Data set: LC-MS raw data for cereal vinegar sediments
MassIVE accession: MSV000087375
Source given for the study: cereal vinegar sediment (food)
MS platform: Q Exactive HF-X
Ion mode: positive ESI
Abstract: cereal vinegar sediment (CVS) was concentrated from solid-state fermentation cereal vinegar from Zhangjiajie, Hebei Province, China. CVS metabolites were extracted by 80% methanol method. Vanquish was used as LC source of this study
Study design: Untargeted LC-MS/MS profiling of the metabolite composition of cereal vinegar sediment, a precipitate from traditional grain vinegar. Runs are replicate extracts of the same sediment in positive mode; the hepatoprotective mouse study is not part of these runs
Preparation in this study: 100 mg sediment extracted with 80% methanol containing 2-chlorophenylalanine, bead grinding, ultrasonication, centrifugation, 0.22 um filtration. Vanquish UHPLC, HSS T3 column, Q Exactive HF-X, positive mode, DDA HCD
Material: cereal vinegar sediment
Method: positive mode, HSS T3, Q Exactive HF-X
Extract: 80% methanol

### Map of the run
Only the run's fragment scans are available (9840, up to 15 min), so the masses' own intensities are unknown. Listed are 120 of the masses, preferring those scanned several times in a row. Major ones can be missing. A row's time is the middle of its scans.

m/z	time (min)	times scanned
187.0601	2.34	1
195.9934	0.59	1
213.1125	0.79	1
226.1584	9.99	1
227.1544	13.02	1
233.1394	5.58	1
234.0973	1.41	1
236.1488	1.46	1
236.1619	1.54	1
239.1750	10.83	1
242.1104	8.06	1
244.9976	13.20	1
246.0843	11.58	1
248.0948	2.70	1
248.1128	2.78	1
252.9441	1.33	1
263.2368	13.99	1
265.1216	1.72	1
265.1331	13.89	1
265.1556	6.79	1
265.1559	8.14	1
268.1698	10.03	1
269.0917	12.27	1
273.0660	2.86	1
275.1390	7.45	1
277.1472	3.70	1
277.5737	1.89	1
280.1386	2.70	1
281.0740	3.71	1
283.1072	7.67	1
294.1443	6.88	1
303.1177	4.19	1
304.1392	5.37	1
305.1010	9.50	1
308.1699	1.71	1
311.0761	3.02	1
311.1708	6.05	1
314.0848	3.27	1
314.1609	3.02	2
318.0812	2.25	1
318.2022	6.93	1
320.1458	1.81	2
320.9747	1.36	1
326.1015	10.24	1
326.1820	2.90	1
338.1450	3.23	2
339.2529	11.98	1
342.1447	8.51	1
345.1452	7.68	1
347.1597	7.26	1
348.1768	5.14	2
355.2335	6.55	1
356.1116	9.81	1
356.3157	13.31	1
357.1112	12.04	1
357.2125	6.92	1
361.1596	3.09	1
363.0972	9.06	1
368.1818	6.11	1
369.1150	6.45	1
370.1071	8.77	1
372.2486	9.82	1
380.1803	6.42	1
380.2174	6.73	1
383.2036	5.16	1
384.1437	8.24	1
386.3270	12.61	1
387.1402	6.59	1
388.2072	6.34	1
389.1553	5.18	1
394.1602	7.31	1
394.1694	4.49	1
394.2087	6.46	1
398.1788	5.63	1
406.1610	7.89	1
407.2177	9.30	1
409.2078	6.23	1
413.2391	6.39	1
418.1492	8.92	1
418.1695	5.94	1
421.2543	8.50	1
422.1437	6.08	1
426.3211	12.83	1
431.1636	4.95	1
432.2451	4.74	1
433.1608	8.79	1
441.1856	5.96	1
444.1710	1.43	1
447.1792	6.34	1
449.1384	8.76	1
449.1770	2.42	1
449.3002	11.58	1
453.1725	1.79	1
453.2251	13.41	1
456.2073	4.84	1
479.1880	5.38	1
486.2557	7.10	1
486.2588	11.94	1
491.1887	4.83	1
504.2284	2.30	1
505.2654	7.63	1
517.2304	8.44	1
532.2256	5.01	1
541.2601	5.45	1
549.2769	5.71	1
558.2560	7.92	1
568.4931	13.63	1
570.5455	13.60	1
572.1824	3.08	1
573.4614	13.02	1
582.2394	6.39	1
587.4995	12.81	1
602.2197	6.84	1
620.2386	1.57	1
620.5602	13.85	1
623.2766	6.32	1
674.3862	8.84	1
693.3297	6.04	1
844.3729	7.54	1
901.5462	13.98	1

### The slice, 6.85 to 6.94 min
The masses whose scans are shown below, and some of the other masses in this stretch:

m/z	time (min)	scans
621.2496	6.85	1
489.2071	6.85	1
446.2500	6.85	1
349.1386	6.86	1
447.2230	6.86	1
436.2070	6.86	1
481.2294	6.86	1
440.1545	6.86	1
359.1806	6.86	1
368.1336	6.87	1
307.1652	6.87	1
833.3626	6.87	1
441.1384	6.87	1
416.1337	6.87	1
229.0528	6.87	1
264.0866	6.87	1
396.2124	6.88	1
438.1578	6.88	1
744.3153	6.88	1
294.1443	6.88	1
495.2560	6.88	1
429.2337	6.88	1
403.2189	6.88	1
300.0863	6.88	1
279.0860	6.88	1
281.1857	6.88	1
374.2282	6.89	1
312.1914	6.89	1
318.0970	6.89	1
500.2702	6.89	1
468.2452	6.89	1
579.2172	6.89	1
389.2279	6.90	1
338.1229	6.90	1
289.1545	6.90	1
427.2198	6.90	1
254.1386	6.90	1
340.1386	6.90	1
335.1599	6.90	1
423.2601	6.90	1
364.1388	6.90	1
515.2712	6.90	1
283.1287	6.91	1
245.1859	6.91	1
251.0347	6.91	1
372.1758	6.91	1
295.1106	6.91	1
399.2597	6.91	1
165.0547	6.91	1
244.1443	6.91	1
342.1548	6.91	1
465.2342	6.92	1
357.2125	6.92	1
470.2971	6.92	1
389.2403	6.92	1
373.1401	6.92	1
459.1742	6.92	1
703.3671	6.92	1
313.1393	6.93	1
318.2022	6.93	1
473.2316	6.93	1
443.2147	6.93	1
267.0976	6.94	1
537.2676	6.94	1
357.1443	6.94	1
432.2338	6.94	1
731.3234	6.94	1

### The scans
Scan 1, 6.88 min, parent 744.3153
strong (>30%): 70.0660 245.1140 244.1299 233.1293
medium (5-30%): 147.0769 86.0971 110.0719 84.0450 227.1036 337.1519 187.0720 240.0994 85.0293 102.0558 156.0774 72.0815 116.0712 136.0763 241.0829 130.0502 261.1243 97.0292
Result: By mass alone: 156.0774 C6H10N3O2+, 147.0769 C5H11N2O3+, 136.0763 C8H10NO+, 130.0502 C5H8NO3+, 116.0712 C5H10NO2+, 110.0719 C5H8N3+, 102.0558 C4H8NO2+, 97.0292 C5H5O2+, 86.0971 C5H12N+, 85.0293 C4H5O2+, 84.0450 C4H6NO+, 72.0815 C4H10N+, 70.0660 C4H8N+. Commonly read as 86.0971 (leucine or isoleucine immonium), 70.0660 (proline immonium), though other structures fit. Ranked ion formulas (unconfirmed): C28H50N5O18+, score 0.13.

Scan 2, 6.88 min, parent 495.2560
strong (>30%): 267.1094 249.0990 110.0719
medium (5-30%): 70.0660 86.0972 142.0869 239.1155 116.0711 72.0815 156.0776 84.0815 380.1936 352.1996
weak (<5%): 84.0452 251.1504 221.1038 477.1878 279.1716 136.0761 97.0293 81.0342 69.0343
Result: Best ion formula, uncertain: C22H35N6O7+.
Annotated peaks:
  70.0660 = C4H8N+
  72.0815 = C4H10N+
  84.0452 = C4H6NO+
  84.0815 = C5H10N+
  86.0972 = C5H12N+
  110.0719 = C5H8N3+
  116.0711 = C5H10NO2+
  142.0869 = C7H12NO2+
  156.0776 = C6H10N3O2+
  239.1155 = C10H15N4O3+
  251.1504 = C11H23O6+
  267.1094 = C11H15N4O4+
  352.1996 = C16H26N5O4+ loss of C6H9NO3
  380.1936 = C17H26N5O5+ loss of C5H9NO2

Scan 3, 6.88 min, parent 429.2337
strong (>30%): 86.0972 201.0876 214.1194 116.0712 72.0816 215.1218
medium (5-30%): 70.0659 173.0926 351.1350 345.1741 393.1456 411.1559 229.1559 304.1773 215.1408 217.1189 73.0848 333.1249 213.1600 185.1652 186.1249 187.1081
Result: Best ion formula, uncertain: C19H33N4O7+. This ion alone may not settle the call.
Annotated peaks:
  70.0659 = C4H8N+
  72.0816 = C4H10N+
  86.0972 = C5H12N+
  116.0712 = C5H10NO2+
  173.0926 = C7H13N2O3+
  185.1652 = C10H21N2O+
  186.1249 = C8H16N3O2+
  187.1081 = C8H15N2O3+
  201.0876 = C8H13N2O4+
  213.1600 = C11H21N2O2+
  214.1194 = C9H16N3O3+
  215.1408 = C10H19N2O3+
  217.1189 = C9H17N2O4+
  229.1559 = C11H21N2O3+
  304.1773 = C14H26NO6+ loss of C5H7N3O

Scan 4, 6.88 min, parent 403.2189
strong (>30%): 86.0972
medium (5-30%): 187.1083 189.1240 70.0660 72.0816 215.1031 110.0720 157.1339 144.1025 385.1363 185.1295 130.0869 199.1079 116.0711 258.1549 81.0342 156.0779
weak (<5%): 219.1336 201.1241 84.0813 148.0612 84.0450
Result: Ion C17H31N4O7+, likely [M+H]+ of C17H30N4O7; structure open. Likely class: Polypeptides.
Annotated peaks:
  70.0660 = C4H8N+
  72.0816 = C4H10N+
  81.0342 = C5H5O+
  84.0813 = C5H10N+
  86.0972 = C5H12N+
  110.0720 = C5H8N3+
  116.0711 = C5H10NO2+
  130.0869 = C6H12NO2+
  144.1025 = C7H14NO2+
  156.0779 = C6H10N3O2+
  157.1339 = C8H17N2O+
  185.1295 = C9H17N2O2+
  187.1083 = C8H15N2O3+
  189.1240 = C8H17N2O3+
  199.1079 = C9H15N2O3+
  201.1241 = C9H17N2O3+
  215.1031 = C9H15N2O4+ loss of C8H16N2O3

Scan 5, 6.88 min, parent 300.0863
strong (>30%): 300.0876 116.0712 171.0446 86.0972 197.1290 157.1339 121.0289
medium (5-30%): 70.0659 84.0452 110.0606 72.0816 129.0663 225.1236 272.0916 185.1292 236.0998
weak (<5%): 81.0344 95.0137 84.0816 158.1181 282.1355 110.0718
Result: Precursor ion composition C16H14NO5+; no structure assigned.
Annotated peaks:
  70.0659 = C4H8N+
  81.0344 = C5H5O+
  84.0452 = C4H6NO+
  95.0137 = C5H3O2+
  110.0606 = C6H8NO+ loss of C10H6O4
  121.0289 = C7H5O2+ loss of C9H9NO3
  171.0446 = C11H7O2+ loss of C5H7NO3
  300.0876 = C16H14NO5+ precursor

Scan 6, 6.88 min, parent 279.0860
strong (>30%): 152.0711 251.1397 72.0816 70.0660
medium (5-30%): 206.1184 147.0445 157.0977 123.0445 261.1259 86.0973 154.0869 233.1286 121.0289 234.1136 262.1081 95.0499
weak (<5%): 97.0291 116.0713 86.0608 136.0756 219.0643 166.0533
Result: Neutral losses: C5H8O4 to 147.0445. By mass alone: 157.0977 C7H13N2O2+, 123.0445 C7H7O2+, 95.0499 C6H7O+, 86.0973 C5H12N+, 72.0816 C4H10N+, 70.0660 C4H8N+. Commonly read as 70.0660 (proline immonium), though other structures fit.

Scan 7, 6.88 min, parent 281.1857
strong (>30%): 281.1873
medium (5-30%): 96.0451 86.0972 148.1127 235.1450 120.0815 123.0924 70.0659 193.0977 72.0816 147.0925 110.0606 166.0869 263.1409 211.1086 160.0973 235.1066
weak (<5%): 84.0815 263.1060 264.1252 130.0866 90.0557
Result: Neutral losses: C2H6O to 235.1450. Ranked ion formulas (unconfirmed): C15H25N2O3+, score 0.67. If right, neutral C15H24N2O3, [M+H]+. Under C15H25N2O3+: assigned ions: 235.1450 C13H19N2O2+, 211.1086 C10H15N2O3+, 193.0977 C10H13N2O2+, 166.0869 C9H12NO2+, 160.0973 C7H14NO3+, 148.1127 C10H14N+, 147.0925 C9H11N2+, 130.0866 C6H12NO2+, 123.0924 C7H11N2+, 120.0815 C8H10N+, 110.0606 C6H8NO+, 96.0451 C5H6NO+, 90.0557 C3H8NO2+, 86.0972 C5H12N+, 84.0815 C5H10N+, 72.0816 C4H10N+, 70.0659 C4H8N+.

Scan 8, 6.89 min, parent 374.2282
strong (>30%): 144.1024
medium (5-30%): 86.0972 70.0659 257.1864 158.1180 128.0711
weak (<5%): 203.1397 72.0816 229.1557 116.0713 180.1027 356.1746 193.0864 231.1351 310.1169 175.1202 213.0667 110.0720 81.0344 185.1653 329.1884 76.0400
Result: Best ion formula, uncertain: C17H32N3O6+.
Annotated peaks:
  70.0659 = C4H8N+
  72.0816 = C4H10N+
  86.0972 = C5H12N+
  128.0711 = C6H10NO2+
  144.1024 = C7H14NO2+
  158.1180 = C8H16NO2+
  203.1397 = C9H19N2O3+ loss of C8H13NO3
  257.1864 = C13H25N2O3+ loss of C4H7NO3

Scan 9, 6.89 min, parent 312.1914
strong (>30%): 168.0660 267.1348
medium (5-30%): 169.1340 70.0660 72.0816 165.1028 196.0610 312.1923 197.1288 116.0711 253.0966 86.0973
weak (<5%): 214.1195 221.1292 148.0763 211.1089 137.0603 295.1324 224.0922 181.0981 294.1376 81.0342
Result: Ion C15H26N3O4+, likely [M+H]+ of C15H25N3O4; structure open.
Annotated peaks:
  70.0660 = C4H8N+
  72.0816 = C4H10N+
  86.0973 = C5H12N+
  116.0711 = C5H10NO2+ loss of C10H16N2O2
  165.1028 = C9H13N2O+ loss of C6H13NO3
  168.0660 = C8H10NO3+ loss of C7H16N2O
  169.1340 = C9H17N2O+ loss of C6H9NO3
  196.0610 = C9H10NO4+ loss of C6H16N2
  197.1288 = C10H17N2O2+ loss of C5H9NO2
  214.1195 = C9H16N3O3+ loss of C6H10O
  221.1292 = C12H17N2O2+ loss of C3H9NO2
  267.1348 = C13H19N2O4+ loss of C2H7N
  312.1923 = C15H26N3O4+ precursor

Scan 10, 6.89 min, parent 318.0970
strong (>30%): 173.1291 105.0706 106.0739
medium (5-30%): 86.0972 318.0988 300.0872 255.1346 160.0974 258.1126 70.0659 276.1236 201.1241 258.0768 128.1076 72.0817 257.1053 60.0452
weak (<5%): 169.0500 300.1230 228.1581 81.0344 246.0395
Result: Neutral losses: H2O to 300.0872. By mass alone: 173.1291 C8H17N2O2+, 160.0974 C7H14NO3+, 128.1076 C7H14NO+, 105.0706 C8H9+, 86.0972 C5H12N+, 70.0659 C4H8N+. Commonly read as 86.0972 (leucine or isoleucine immonium), though other structures fit.

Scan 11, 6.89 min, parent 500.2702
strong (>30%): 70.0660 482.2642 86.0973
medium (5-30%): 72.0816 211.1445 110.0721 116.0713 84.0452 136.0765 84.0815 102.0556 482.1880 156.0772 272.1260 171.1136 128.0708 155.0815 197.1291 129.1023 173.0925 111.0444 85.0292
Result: By mass alone: 173.0925 C7H13N2O3+, 171.1136 C8H15N2O2+, 156.0772 C6H10N3O2+, 136.0765 C8H10NO+, 128.0708 C6H10NO2+, 116.0713 C5H10NO2+, 111.0444 C6H7O2+, 110.0721 C5H8N3+, 102.0556 C4H8NO2+, 86.0973 C5H12N+, 85.0292 C4H5O2+, 84.0815 C5H10N+, 84.0452 C4H6NO+, 72.0816 C4H10N+, 70.0660 C4H8N+. Commonly read as 110.0721 (histidine immonium), 86.0973 (leucine or isoleucine immonium), 70.0660 (proline immonium), though other structures fit.

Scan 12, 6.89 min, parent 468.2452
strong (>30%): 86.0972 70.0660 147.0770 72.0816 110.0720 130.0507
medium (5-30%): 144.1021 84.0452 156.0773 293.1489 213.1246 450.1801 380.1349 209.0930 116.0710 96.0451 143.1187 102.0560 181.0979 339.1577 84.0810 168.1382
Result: Best ion formula, uncertain: C21H34N5O7+.
Annotated peaks:
  70.0660 = C4H8N+
  72.0816 = C4H10N+
  84.0452 = C4H6NO+
  84.0810 = C5H10N+
  86.0972 = C5H12N+
  96.0451 = C5H6NO+
  102.0560 = C4H8NO2+
  110.0720 = C5H8N3+
  116.0710 = C5H10NO2+
  130.0507 = C5H8NO3+
  143.1187 = C7H15N2O+
  144.1021 = C7H14NO2+
  147.0770 = C5H11N2O3+
  156.0773 = C6H10N3O2+
  168.1382 = C10H18NO+
  181.0979 = C9H13N2O2+
  209.0930 = C10H13N2O3+
  213.1246 = C10H17N2O3+
  339.1577 = C16H23N2O6+ loss of C5H11N3O
  380.1349 = C16H20N4O7+•

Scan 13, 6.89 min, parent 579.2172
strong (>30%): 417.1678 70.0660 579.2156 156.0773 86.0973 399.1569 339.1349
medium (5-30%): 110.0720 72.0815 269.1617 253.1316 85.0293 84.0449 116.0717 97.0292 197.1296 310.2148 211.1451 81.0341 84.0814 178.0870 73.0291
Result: Neutral losses: C6H10O5 to 417.1678, C6H12O6 to 399.1569. By mass alone: 156.0773 C6H10N3O2+, 110.0720 C5H8N3+, 97.0292 C5H5O2+, 86.0973 C5H12N+, 85.0293 C4H5O2+, 84.0814 C5H10N+, 84.0449 C4H6NO+, 81.0341 C5H5O+, 73.0291 C3H5O2+, 72.0815 C4H10N+, 70.0660 C4H8N+. Commonly read as 110.0720 (histidine immonium), 86.0973 (leucine or isoleucine immonium), 70.0660 (proline immonium), though other structures fit.

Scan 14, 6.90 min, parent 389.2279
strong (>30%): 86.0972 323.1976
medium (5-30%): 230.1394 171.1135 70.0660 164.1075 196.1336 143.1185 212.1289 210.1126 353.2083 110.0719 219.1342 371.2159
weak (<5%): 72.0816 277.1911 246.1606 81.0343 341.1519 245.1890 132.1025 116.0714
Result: Composition C18H33N2O7+; not identified further. Likely class: Carboxylic acids and derivatives.
Annotated peaks:
  70.0660 = C4H8N+
  72.0816 = C4H10N+
  86.0972 = C5H12N+
  143.1185 = C7H15N2O+
  164.1075 = C10H14NO+
  171.1135 = C8H15N2O2+
  196.1336 = C11H18NO2+ loss of C7H15NO5
  210.1126 = C11H16NO3+ loss of C7H17NO4
  212.1289 = C11H18NO3+ loss of C7H15NO4
  219.1342 = C9H19N2O4+ loss of C9H14O3
  230.1394 = C11H20NO4+ loss of C7H13NO3
  323.1976 = C17H27N2O4+
  353.2083 = C18H29N2O5+ loss of 2 H2O

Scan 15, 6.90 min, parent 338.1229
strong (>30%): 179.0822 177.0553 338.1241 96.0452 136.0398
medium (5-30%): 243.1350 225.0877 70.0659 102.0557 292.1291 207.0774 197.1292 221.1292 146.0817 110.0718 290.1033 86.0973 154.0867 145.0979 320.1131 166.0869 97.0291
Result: Best ion formula, uncertain: C16H20NO7+. A better scan would help confirm this.

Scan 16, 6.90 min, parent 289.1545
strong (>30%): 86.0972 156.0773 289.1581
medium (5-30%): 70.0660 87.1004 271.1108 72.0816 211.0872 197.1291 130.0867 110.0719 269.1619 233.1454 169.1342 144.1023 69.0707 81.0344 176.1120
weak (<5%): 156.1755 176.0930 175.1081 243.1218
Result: Ion C16H21N2O3+, likely [M+H]+ of C16H20N2O3; structure open.
Annotated peaks:
  69.0707 = C5H9+
  70.0660 = C4H8N+
  72.0816 = C4H10N+
  81.0344 = C5H5O+
  86.0972 = C5H12N+
  130.0867 = C6H12NO2+ loss of C10H9NO
  144.1023 = C7H14NO2+ loss of C9H7NO
  169.1342 = C9H17N2O+ loss of C7H4O2
  175.1081 = C7H15N2O3+ loss of C9H6
  197.1291 = C10H17N2O2+ loss of C6H4O
  211.0872 = C13H11N2O+
  289.1581 = C16H21N2O3+ precursor

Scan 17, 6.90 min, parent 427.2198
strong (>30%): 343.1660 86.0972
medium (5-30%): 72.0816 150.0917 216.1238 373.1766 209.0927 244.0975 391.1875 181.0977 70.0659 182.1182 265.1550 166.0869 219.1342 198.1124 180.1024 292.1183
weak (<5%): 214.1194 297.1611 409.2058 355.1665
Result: By mass alone: 150.0917 C9H12NO+, 86.0972 C5H12N+, 72.0816 C4H10N+, 70.0659 C4H8N+. Commonly read as 86.0972 (leucine or isoleucine immonium), though other structures fit.

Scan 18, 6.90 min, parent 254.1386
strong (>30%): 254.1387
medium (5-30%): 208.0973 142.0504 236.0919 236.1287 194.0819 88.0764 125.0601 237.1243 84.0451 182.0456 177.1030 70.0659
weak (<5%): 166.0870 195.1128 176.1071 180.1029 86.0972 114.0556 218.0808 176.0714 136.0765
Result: Ion C13H20NO4+, likely [M+H]+ of C13H19NO4; structure open.
Annotated peaks:
  70.0659 = C4H8N+ loss of C9H12O4
  84.0451 = C4H6NO+ loss of C9H14O3
  86.0972 = C5H12N+ loss of C8H8O4
  88.0764 = C4H10NO+ loss of C9H10O3
  114.0556 = C5H8NO2+ loss of C8H12O2
  125.0601 = C7H9O2+ loss of C6H11NO2
  136.0765 = C8H10NO+ loss of C5H10O3
  142.0504 = C6H8NO3+ loss of C7H12O
  166.0870 = C9H12NO2+ loss of C4H8O2
  176.0714 = C10H10NO2+
  176.1071 = C11H14NO+ loss of C2H6O3
  180.1029 = C10H14NO2+ loss of C3H6O2
  182.0456 = C8H8NO4+ loss of C5H12
  194.0819 = C10H12NO3+ loss of C3H8O
  208.0973 = C11H14NO3+ loss of C2H6O
  236.1287 = C13H18NO3+ loss of H2O
  254.1387 = C13H20NO4+ precursor

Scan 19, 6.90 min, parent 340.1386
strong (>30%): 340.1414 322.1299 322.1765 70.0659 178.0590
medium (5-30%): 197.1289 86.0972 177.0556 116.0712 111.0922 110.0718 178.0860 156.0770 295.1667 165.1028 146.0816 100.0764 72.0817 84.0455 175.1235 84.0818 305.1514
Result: Neutral losses: H2O to 322.1299, C6H10O5 to 178.0860. By mass alone: 165.1028 C9H13N2O+, 156.0770 C6H10N3O2+, 146.0816 C6H12NO3+, 116.0712 C5H10NO2+, 111.0922 C6H11N2+, 110.0718 C5H8N3+, 100.0764 C5H10NO+, 86.0972 C5H12N+, 72.0817 C4H10N+, 70.0659 C4H8N+. Commonly read as 110.0718 (histidine immonium), 86.0972 (leucine or isoleucine immonium), 70.0659 (proline immonium), though other structures fit.

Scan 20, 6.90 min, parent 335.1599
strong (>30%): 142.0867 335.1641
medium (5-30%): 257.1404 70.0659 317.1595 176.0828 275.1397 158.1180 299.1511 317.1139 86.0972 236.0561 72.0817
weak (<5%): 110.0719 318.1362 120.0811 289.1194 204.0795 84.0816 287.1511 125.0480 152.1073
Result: Neutral losses: C2H4O2 to 275.1397. Ranked ion formulas (unconfirmed): C17H23N2O5+, score 0.92. If right, neutral C17H22N2O5, [M+H]+. Under C17H23N2O5+: peaks explained: 289.1194 C15H17N2O4+, 275.1397 C15H19N2O3+, 257.1404 C13H21O5+, 236.0561 C11H10NO5+, 158.1180 C8H16NO2+, 142.0867 C7H12NO2+, 120.0811 C8H10N+, 86.0972 C5H12N+, 84.0816 C5H10N+, 72.0817 C4H10N+, 70.0659 C4H8N+.

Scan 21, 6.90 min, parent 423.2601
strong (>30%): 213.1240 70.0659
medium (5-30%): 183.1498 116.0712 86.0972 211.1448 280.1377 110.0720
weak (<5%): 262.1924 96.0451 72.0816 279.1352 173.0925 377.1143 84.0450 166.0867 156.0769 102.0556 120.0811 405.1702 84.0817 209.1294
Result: Ion C21H35N4O5+, likely [M+H]+ of C21H34N4O5; structure open. Likely class: Polypeptides.
Annotated peaks:
  70.0659 = C4H8N+
  86.0972 = C5H12N+
  110.0720 = C5H8N3+
  116.0712 = C5H10NO2+
  183.1498 = C10H19N2O+
  211.1448 = C11H19N2O2+
  213.1240 = C10H17N2O3+
  262.1924 = C15H24N3O+ loss of C6H11NO4

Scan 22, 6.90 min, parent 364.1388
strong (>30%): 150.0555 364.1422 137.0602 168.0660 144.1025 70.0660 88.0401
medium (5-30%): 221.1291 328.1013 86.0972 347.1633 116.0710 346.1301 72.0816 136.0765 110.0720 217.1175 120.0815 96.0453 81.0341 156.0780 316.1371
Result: Best ion formula, uncertain: C18H22NO7+.
Annotated peaks:
  70.0660 = C4H8N+
  72.0816 = C4H10N+
  81.0341 = C5H5O+
  86.0972 = C5H12N+
  88.0401 = C3H6NO2+
  96.0453 = C5H6NO+
  116.0710 = C5H10NO2+
  120.0815 = C8H10N+
  136.0765 = C8H10NO+
  137.0602 = C8H9O2+
  144.1025 = C7H14NO2+
  150.0555 = C8H8NO2+
  168.0660 = C8H10NO3+ loss of C10H12O4
  346.1301 = C18H20NO6+ loss of H2O
  364.1422 = C18H22NO7+ precursor

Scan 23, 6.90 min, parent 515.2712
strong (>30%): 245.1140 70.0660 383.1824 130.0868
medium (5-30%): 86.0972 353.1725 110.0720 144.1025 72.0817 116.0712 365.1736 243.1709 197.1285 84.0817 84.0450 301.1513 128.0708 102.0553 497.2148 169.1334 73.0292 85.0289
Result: By mass alone: 144.1025 C7H14NO2+, 130.0868 C6H12NO2+, 128.0708 C6H10NO2+, 116.0712 C5H10NO2+, 110.0720 C5H8N3+, 102.0553 C4H8NO2+, 86.0972 C5H12N+, 85.0289 C4H5O2+, 84.0817 C5H10N+, 84.0450 C4H6NO+, 73.0292 C3H5O2+, 70.0660 C4H8N+. Commonly read as 110.0720 (histidine immonium), 86.0972 (leucine or isoleucine immonium), 70.0660 (proline immonium), though other structures fit. Ranked ion formulas (unconfirmed): C23H39N4O9+, score 0.22.

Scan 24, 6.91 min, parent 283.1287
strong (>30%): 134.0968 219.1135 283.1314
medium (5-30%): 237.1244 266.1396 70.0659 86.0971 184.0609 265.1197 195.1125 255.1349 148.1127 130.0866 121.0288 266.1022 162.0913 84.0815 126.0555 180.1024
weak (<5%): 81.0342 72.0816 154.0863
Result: Composition C13H19N2O5+; not identified further.
Annotated peaks:
  70.0659 = C4H8N+
  72.0816 = C4H10N+
  81.0342 = C5H5O+
  84.0815 = C5H10N+ loss of C8H9NO5
  86.0971 = C5H12N+ loss of C8H7NO5
  121.0288 = C7H5O2+ loss of C6H14N2O3
  126.0555 = C6H8NO2+ loss of C7H11NO3
  130.0866 = C6H12NO2+ loss of C7H7NO3
  134.0968 = C9H12N+ loss of C4H7NO5
  148.1127 = C10H14N+ loss of C3H5NO5
  154.0863 = C8H12NO2+ loss of C5H7NO3
  162.0913 = C10H12NO+ loss of C3H7NO4
  180.1024 = C10H14NO2+ loss of C3H5NO3
  184.0609 = C8H10NO4+ loss of C5H9NO
  219.1135 = C12H15N2O2+ loss of CH2O2 + H2O
  237.1244 = C12H17N2O3+ loss of CH2O2
  255.1349 = C12H19N2O4+ loss of CO
  265.1197 = C13H17N2O4+ loss of H2O
  283.1314 = C13H19N2O5+ precursor

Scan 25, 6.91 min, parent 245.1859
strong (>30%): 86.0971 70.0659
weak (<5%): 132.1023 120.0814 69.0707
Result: Composition C12H25N2O3+; not identified further. Likely class: Carboxylic acids and derivatives.
Annotated peaks:
  70.0659 = C4H8N+ loss of C8H17NO3
  86.0971 = C5H12N+ loss of C7H13NO3

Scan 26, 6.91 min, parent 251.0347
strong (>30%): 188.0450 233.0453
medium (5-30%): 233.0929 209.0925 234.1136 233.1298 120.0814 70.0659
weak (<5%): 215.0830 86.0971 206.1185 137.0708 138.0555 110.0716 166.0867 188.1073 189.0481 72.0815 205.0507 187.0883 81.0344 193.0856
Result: By mass alone: 70.0659 C4H8N+.

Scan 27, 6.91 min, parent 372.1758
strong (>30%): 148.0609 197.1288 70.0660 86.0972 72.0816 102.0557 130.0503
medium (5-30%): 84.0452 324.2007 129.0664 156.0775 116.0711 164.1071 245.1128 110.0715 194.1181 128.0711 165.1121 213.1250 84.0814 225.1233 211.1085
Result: Ion C16H26N3O7+, likely [M+H]+ of C16H25N3O7; structure open.
Annotated peaks:
  70.0660 = C4H8N+
  72.0816 = C4H10N+
  84.0452 = C4H6NO+
  84.0814 = C5H10N+
  86.0972 = C5H12N+
  102.0557 = C4H8NO2+
  110.0715 = C5H8N3+
  116.0711 = C5H10NO2+
  128.0711 = C6H10NO2+
  129.0664 = C5H9N2O2+
  130.0503 = C5H8NO3+
  148.0609 = C5H10NO4+
  156.0775 = C6H10N3O2+
  164.1071 = C10H14NO+
  165.1121 = C7H17O4+
  194.1181 = C11H16NO2+ loss of C5H10N2O5
  197.1288 = C10H17N2O2+ loss of C6H9NO5
  211.1085 = C10H15N2O3+ loss of C6H11NO4
  213.1250 = C10H17N2O3+ loss of C6H9NO4

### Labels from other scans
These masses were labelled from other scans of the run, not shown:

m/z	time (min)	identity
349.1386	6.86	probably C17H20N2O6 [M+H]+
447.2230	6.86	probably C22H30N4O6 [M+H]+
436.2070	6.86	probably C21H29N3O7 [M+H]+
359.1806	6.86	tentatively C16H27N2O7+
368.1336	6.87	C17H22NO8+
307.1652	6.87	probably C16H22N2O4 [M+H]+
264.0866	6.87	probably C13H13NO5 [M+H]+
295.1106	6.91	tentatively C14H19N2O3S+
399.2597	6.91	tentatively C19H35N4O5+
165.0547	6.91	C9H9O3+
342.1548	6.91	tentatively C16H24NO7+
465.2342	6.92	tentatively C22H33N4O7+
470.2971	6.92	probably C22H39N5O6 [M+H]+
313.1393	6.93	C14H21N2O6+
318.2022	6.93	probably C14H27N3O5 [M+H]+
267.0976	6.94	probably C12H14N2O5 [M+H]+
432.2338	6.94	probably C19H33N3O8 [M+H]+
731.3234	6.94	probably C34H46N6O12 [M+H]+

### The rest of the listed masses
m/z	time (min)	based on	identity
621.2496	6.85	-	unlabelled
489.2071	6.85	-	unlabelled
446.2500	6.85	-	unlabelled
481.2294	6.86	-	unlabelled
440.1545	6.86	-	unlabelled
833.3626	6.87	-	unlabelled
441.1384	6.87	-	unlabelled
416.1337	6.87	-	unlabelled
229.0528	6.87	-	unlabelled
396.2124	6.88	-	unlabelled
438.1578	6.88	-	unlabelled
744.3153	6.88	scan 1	unlabelled
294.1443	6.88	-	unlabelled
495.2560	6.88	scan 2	tentatively C22H35N6O7+
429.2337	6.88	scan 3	tentatively C19H33N4O7+
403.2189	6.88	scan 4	probably C17H30N4O7 [M+H]+
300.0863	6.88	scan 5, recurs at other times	C16H14NO5+ (perhaps background, or a peak's tail)
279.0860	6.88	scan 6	unlabelled
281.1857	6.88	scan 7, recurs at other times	unlabelled (perhaps background, or a peak's tail)
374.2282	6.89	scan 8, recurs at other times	tentatively C17H32N3O6+ (perhaps background, or a peak's tail)
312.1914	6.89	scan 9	probably C15H25N3O4 [M+H]+
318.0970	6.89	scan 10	unlabelled
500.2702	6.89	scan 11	unlabelled
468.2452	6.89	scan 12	tentatively C21H34N5O7+
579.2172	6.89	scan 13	unlabelled
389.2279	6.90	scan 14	C18H33N2O7+
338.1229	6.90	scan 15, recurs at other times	tentatively C16H20NO7+ (perhaps background, or a peak's tail)
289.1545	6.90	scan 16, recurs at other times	probably C16H20N2O3 [M+H]+ (perhaps background, or a peak's tail)
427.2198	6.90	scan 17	unlabelled
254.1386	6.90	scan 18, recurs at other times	probably C13H19NO4 [M+H]+ (perhaps background, or a peak's tail)
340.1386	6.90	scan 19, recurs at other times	unlabelled (perhaps background, or a peak's tail)
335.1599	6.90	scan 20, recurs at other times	unlabelled (perhaps background, or a peak's tail)
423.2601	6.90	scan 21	probably C21H34N4O5 [M+H]+
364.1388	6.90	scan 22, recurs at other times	tentatively C18H22NO7+ (perhaps background, or a peak's tail)
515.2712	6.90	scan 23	unlabelled
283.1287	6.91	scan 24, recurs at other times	C13H19N2O5+ (perhaps background, or a peak's tail)
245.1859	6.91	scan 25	C12H25N2O3+
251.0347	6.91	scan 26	unlabelled
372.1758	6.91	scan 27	probably C16H25N3O7 [M+H]+
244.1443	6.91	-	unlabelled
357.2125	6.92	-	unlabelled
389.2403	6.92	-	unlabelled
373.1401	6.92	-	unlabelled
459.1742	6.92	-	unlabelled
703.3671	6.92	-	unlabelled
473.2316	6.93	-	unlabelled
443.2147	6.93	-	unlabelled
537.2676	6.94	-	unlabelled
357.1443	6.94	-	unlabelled